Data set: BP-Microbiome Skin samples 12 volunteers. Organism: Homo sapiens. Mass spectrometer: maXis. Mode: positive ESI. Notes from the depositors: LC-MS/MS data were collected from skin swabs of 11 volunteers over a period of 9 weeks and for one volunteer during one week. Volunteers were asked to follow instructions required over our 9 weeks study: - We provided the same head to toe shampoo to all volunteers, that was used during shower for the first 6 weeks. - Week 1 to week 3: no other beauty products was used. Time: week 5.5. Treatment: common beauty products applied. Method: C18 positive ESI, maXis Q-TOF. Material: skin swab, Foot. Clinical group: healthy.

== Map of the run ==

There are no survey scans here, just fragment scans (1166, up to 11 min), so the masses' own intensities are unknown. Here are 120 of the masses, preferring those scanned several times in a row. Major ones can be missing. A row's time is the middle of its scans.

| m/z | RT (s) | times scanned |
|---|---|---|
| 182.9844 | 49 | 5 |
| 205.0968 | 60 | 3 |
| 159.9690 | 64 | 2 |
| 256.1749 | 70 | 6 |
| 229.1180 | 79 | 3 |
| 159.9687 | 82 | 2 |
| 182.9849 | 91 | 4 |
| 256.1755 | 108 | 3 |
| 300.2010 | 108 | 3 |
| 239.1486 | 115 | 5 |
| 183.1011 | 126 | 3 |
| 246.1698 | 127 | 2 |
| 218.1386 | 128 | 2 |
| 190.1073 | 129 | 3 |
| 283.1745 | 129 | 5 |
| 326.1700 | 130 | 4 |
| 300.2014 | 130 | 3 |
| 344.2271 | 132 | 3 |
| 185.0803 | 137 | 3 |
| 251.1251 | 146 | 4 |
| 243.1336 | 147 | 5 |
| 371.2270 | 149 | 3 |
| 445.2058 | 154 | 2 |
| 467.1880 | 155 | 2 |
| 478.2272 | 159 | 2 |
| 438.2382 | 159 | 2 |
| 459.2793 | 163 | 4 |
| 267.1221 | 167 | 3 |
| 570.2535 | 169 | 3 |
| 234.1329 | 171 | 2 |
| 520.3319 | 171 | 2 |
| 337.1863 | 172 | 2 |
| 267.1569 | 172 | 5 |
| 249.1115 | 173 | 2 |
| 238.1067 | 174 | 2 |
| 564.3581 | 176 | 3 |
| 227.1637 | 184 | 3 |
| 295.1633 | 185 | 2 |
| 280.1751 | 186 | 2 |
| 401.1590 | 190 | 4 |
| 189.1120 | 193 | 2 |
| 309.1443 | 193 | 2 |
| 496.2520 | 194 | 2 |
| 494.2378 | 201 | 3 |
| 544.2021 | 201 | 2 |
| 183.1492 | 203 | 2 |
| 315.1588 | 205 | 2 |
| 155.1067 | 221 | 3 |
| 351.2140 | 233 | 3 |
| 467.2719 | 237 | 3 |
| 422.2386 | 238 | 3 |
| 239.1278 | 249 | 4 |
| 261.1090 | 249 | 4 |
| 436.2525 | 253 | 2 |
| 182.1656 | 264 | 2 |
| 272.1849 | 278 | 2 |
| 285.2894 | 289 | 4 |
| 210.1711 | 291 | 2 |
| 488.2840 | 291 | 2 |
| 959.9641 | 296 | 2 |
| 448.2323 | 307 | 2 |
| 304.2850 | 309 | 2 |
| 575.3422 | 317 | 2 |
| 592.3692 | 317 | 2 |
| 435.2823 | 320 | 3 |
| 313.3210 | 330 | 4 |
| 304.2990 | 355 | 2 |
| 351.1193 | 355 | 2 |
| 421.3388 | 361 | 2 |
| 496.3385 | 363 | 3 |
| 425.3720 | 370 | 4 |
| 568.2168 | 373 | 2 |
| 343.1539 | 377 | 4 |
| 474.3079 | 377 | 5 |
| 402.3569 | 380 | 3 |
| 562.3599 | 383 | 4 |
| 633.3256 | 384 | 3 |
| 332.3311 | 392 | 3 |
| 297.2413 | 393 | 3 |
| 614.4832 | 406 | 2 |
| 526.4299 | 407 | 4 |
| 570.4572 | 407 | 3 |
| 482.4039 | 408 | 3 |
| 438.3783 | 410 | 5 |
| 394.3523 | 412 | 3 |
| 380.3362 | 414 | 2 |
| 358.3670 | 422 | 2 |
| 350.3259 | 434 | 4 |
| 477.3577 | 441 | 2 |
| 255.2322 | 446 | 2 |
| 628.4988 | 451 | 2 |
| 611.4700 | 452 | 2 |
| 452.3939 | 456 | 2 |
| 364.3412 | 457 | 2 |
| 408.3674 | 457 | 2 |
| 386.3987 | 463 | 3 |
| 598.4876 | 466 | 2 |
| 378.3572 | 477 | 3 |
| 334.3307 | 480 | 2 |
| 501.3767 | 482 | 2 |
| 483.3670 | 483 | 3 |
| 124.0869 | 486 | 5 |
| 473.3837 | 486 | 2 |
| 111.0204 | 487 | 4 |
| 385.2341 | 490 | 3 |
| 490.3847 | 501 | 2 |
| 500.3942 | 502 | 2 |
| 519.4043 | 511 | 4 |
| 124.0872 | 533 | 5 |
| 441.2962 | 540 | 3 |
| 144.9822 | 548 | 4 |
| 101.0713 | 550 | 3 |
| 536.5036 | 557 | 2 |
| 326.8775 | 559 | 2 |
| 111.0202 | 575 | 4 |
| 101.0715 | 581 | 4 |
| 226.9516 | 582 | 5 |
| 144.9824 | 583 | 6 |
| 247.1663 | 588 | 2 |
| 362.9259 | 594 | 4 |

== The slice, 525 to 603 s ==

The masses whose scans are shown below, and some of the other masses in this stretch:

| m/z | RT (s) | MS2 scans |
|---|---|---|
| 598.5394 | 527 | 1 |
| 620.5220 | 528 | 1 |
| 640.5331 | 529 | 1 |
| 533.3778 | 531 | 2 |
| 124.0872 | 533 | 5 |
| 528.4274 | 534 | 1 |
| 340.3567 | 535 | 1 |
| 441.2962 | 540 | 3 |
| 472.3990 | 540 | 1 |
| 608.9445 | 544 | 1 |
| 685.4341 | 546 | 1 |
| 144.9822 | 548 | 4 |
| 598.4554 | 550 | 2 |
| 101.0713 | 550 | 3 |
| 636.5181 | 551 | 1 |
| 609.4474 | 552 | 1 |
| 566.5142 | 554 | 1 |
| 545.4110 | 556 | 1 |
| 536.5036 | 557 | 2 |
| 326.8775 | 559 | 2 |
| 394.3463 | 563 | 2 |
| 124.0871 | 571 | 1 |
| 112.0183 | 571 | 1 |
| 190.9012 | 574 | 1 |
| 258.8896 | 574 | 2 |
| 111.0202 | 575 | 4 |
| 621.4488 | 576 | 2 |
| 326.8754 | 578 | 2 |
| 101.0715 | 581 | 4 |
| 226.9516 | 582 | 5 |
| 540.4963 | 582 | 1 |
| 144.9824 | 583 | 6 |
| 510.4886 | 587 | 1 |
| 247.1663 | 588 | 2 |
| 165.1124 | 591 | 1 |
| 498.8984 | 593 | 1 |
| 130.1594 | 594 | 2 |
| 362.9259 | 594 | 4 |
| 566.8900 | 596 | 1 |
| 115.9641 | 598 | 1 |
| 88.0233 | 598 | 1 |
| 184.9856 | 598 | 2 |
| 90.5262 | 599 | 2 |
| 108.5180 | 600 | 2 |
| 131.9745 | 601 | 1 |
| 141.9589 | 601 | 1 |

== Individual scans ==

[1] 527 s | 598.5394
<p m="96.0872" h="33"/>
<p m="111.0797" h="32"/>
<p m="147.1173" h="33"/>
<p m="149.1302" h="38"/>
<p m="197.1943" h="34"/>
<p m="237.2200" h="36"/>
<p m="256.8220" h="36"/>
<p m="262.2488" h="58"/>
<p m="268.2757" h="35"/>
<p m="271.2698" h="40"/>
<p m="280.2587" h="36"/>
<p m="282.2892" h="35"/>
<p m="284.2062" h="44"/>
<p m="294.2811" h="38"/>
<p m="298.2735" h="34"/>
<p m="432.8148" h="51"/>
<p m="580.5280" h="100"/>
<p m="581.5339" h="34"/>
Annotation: Tentative composition C36H72NO5+. Some main peaks are unassigned, so the spectrum may be mixed.

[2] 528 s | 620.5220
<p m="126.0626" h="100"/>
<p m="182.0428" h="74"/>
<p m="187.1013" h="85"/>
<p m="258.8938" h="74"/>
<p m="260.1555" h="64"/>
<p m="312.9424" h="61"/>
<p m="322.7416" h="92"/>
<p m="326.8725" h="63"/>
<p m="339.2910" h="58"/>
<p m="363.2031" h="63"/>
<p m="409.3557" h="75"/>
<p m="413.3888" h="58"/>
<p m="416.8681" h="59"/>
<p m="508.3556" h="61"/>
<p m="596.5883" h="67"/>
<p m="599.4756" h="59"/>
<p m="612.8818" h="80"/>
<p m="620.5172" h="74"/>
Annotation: Tentative composition C36H71NNaO5+. This ion alone may not settle the call. Some main peaks are unassigned, so the spectrum may be mixed.

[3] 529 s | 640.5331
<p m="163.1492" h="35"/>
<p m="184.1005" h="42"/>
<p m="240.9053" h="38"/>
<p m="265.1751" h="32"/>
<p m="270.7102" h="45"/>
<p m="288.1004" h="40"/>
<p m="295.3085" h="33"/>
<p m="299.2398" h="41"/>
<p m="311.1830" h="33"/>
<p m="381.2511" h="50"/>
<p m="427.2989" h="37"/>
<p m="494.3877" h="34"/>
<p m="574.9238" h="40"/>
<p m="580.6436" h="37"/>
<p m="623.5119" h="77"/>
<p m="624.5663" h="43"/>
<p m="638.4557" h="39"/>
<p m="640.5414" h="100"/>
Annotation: Tentative composition C34H74NO9+. This scan alone may not settle the call. Some main peaks are unassigned, so the spectrum may be mixed.

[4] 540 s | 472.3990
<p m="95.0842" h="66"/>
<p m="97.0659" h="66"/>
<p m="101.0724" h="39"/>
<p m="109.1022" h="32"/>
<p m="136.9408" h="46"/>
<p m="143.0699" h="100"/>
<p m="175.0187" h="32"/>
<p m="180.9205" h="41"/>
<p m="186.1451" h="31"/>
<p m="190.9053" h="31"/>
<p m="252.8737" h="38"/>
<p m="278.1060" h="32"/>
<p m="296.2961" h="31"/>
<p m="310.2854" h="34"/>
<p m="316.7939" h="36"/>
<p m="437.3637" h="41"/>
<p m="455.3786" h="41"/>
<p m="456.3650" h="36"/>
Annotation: Losses from the precursor: H2O + NH3 to 437.3637. Fragments with one fitting formula: 109.1022 C8H13+, 97.0659 C6H9O+. Candidate ion formulas, none certain: C27H54NO5+ 0.48. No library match.

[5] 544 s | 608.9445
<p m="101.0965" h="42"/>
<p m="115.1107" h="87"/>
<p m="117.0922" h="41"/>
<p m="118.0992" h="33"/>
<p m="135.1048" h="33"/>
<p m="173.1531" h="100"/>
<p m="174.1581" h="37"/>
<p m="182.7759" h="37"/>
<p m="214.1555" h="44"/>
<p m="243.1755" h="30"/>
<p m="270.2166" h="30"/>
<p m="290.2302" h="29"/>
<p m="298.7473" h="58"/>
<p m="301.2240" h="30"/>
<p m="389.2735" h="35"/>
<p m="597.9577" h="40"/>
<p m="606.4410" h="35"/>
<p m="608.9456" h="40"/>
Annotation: Fragments with one fitting formula: 117.0922 C6H13O2+. Formula: undetermined. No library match.

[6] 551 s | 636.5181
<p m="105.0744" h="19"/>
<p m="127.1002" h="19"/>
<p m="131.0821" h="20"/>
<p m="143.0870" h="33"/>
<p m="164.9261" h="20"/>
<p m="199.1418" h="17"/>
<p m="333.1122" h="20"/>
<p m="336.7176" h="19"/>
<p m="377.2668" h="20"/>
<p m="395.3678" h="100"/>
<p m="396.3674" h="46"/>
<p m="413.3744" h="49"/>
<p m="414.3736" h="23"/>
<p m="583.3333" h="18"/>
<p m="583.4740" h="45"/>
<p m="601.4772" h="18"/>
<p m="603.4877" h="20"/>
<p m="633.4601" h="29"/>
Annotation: Losses from the precursor: H2O + NH3 to 601.4772. Formula: undetermined. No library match.

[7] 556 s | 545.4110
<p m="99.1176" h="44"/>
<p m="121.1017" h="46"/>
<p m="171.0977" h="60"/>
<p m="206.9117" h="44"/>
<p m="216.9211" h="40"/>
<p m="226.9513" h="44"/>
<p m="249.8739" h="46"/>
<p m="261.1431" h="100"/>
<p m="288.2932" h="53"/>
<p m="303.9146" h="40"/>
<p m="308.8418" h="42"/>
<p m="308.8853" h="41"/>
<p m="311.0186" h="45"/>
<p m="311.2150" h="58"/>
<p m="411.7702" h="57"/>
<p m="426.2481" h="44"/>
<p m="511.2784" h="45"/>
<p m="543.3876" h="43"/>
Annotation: Fragments with one fitting formula: 121.1017 C9H13+, 99.1176 C7H15+. Formula: undetermined. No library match.

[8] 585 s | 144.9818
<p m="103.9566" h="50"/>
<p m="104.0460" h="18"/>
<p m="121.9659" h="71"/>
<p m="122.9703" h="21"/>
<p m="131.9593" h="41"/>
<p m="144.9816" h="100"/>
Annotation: Reads as inorganic or metal-containing ion.

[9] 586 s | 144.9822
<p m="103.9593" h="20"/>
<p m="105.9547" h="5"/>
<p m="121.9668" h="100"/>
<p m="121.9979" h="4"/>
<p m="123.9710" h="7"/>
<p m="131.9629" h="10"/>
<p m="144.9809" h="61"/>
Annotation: Reads as inorganic or metal-containing ion.

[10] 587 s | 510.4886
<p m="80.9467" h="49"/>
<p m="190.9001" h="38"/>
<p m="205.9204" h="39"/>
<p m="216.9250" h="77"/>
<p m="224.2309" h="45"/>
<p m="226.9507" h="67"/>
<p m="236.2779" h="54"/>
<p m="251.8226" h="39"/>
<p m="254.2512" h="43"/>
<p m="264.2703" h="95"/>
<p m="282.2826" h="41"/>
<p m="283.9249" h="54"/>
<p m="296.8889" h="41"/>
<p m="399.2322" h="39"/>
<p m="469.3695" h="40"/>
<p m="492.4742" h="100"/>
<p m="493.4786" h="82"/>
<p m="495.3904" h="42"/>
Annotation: Tentatively the lipid Cer 32:1;O2 (C32H63NO3, [M+H]+). Some main peaks are unassigned, so the spectrum may be mixed.

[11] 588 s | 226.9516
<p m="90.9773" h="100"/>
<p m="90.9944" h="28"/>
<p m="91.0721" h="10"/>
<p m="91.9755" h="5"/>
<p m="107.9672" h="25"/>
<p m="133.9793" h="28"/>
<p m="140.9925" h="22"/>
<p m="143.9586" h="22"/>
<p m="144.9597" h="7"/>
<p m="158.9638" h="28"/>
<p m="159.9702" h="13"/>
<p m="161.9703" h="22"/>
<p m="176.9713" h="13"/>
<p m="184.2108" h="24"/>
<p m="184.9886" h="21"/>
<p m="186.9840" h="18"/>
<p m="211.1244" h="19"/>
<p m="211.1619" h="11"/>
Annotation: Reads as salt cluster ion. This scan alone may not settle the call.

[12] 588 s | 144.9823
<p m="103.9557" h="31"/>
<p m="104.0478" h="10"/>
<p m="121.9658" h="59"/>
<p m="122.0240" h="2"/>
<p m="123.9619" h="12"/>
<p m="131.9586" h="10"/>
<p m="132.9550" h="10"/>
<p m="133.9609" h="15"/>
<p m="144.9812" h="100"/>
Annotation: Reads as inorganic or metal-containing ion.

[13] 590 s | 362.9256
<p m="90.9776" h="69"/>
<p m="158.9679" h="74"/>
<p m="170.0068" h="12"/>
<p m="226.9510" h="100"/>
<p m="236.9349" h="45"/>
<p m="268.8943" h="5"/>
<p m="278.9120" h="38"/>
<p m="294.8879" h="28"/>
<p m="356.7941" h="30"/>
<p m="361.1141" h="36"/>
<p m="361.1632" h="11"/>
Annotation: Reads as salt cluster ion.

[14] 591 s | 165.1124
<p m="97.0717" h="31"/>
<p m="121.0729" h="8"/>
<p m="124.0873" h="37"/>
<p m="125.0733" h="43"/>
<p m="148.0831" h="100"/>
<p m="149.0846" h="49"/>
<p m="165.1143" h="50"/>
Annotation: Tentative composition C8H13N4+. This scan alone may not settle the call.

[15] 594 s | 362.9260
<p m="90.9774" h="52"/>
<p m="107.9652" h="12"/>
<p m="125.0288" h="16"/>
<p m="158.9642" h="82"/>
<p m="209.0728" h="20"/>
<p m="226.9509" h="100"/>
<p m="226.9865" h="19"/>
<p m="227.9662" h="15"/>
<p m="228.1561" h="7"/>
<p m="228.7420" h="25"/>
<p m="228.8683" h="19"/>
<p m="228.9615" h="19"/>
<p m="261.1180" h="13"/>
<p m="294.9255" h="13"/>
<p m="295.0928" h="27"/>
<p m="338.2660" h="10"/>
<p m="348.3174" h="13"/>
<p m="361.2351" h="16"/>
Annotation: Reads as salt cluster ion. This scan alone may not settle the call.

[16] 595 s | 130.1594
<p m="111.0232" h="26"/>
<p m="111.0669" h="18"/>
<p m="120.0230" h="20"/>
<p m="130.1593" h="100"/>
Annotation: Tentative composition C8H20N+.

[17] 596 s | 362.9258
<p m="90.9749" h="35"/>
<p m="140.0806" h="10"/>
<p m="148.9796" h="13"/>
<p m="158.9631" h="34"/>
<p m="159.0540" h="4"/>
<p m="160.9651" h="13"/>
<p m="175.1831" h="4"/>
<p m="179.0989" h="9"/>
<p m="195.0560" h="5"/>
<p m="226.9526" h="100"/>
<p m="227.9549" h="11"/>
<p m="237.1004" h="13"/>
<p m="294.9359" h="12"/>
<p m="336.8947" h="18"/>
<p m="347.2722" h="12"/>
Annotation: Reads as salt cluster ion.

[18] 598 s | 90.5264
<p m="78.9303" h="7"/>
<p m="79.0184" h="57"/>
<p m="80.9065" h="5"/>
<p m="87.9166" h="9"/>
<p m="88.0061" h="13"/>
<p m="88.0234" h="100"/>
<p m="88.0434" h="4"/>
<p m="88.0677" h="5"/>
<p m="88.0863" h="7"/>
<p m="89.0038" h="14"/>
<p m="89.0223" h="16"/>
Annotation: Formula: undetermined. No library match.

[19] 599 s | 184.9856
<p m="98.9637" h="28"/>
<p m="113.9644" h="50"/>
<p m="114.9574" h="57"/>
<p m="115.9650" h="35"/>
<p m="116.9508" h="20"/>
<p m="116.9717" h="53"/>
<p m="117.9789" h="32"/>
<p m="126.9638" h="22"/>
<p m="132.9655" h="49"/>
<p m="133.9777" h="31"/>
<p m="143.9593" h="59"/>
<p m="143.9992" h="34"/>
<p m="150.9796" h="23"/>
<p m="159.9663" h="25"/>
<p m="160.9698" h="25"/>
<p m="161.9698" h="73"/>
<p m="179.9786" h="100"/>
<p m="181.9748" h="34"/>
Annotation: Reads as inorganic or metal-containing ion. This scan alone may not settle the call.

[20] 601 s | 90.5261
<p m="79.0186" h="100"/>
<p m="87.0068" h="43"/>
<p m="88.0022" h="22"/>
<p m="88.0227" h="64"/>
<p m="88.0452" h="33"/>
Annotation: Formula: undetermined. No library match.

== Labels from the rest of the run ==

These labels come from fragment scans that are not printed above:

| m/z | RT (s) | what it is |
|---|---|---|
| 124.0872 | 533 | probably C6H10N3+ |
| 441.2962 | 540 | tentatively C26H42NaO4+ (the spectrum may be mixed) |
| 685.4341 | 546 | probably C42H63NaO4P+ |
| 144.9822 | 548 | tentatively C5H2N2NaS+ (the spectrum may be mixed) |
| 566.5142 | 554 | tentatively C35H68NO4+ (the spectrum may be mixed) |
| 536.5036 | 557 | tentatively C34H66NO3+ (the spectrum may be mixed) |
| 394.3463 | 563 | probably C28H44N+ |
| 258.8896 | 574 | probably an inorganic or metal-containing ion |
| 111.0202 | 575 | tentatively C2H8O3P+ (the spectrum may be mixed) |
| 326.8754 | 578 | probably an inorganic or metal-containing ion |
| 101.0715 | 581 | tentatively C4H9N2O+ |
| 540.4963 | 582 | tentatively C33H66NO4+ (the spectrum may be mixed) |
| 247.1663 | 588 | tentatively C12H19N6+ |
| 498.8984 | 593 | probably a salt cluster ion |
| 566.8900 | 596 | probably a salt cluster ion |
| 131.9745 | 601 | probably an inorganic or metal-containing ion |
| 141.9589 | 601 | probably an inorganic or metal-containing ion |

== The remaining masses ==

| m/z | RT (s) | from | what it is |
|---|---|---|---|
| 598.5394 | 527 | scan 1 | tentatively C36H72NO5+ (the spectrum may be mixed) |
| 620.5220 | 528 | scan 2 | tentatively C36H71NNaO5+ (the spectrum may be mixed) |
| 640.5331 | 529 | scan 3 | tentatively C34H74NO9+ (the spectrum may be mixed) |
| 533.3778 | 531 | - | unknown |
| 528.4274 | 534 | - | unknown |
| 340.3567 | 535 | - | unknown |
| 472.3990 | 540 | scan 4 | unknown |
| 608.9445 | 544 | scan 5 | unknown |
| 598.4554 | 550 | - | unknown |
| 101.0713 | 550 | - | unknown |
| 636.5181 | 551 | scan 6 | unknown |
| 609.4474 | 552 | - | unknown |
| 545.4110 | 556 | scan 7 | unknown |
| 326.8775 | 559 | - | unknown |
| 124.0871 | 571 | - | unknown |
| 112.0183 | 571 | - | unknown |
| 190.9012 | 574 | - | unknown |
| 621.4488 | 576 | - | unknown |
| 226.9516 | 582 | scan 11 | probably a salt cluster ion |
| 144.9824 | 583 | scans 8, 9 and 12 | probably an inorganic or metal-containing ion |
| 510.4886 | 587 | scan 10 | tentatively Cer 32:1;O2, C32H63NO3 [M+H]+ (the spectrum may be mixed) |
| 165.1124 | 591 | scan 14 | tentatively C8H13N4+ |
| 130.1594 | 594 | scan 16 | tentatively C8H20N+ |
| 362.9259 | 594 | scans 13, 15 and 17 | probably a salt cluster ion |
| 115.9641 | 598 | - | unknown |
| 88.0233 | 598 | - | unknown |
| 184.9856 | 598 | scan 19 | probably an inorganic or metal-containing ion |
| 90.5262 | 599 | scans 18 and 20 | unknown |
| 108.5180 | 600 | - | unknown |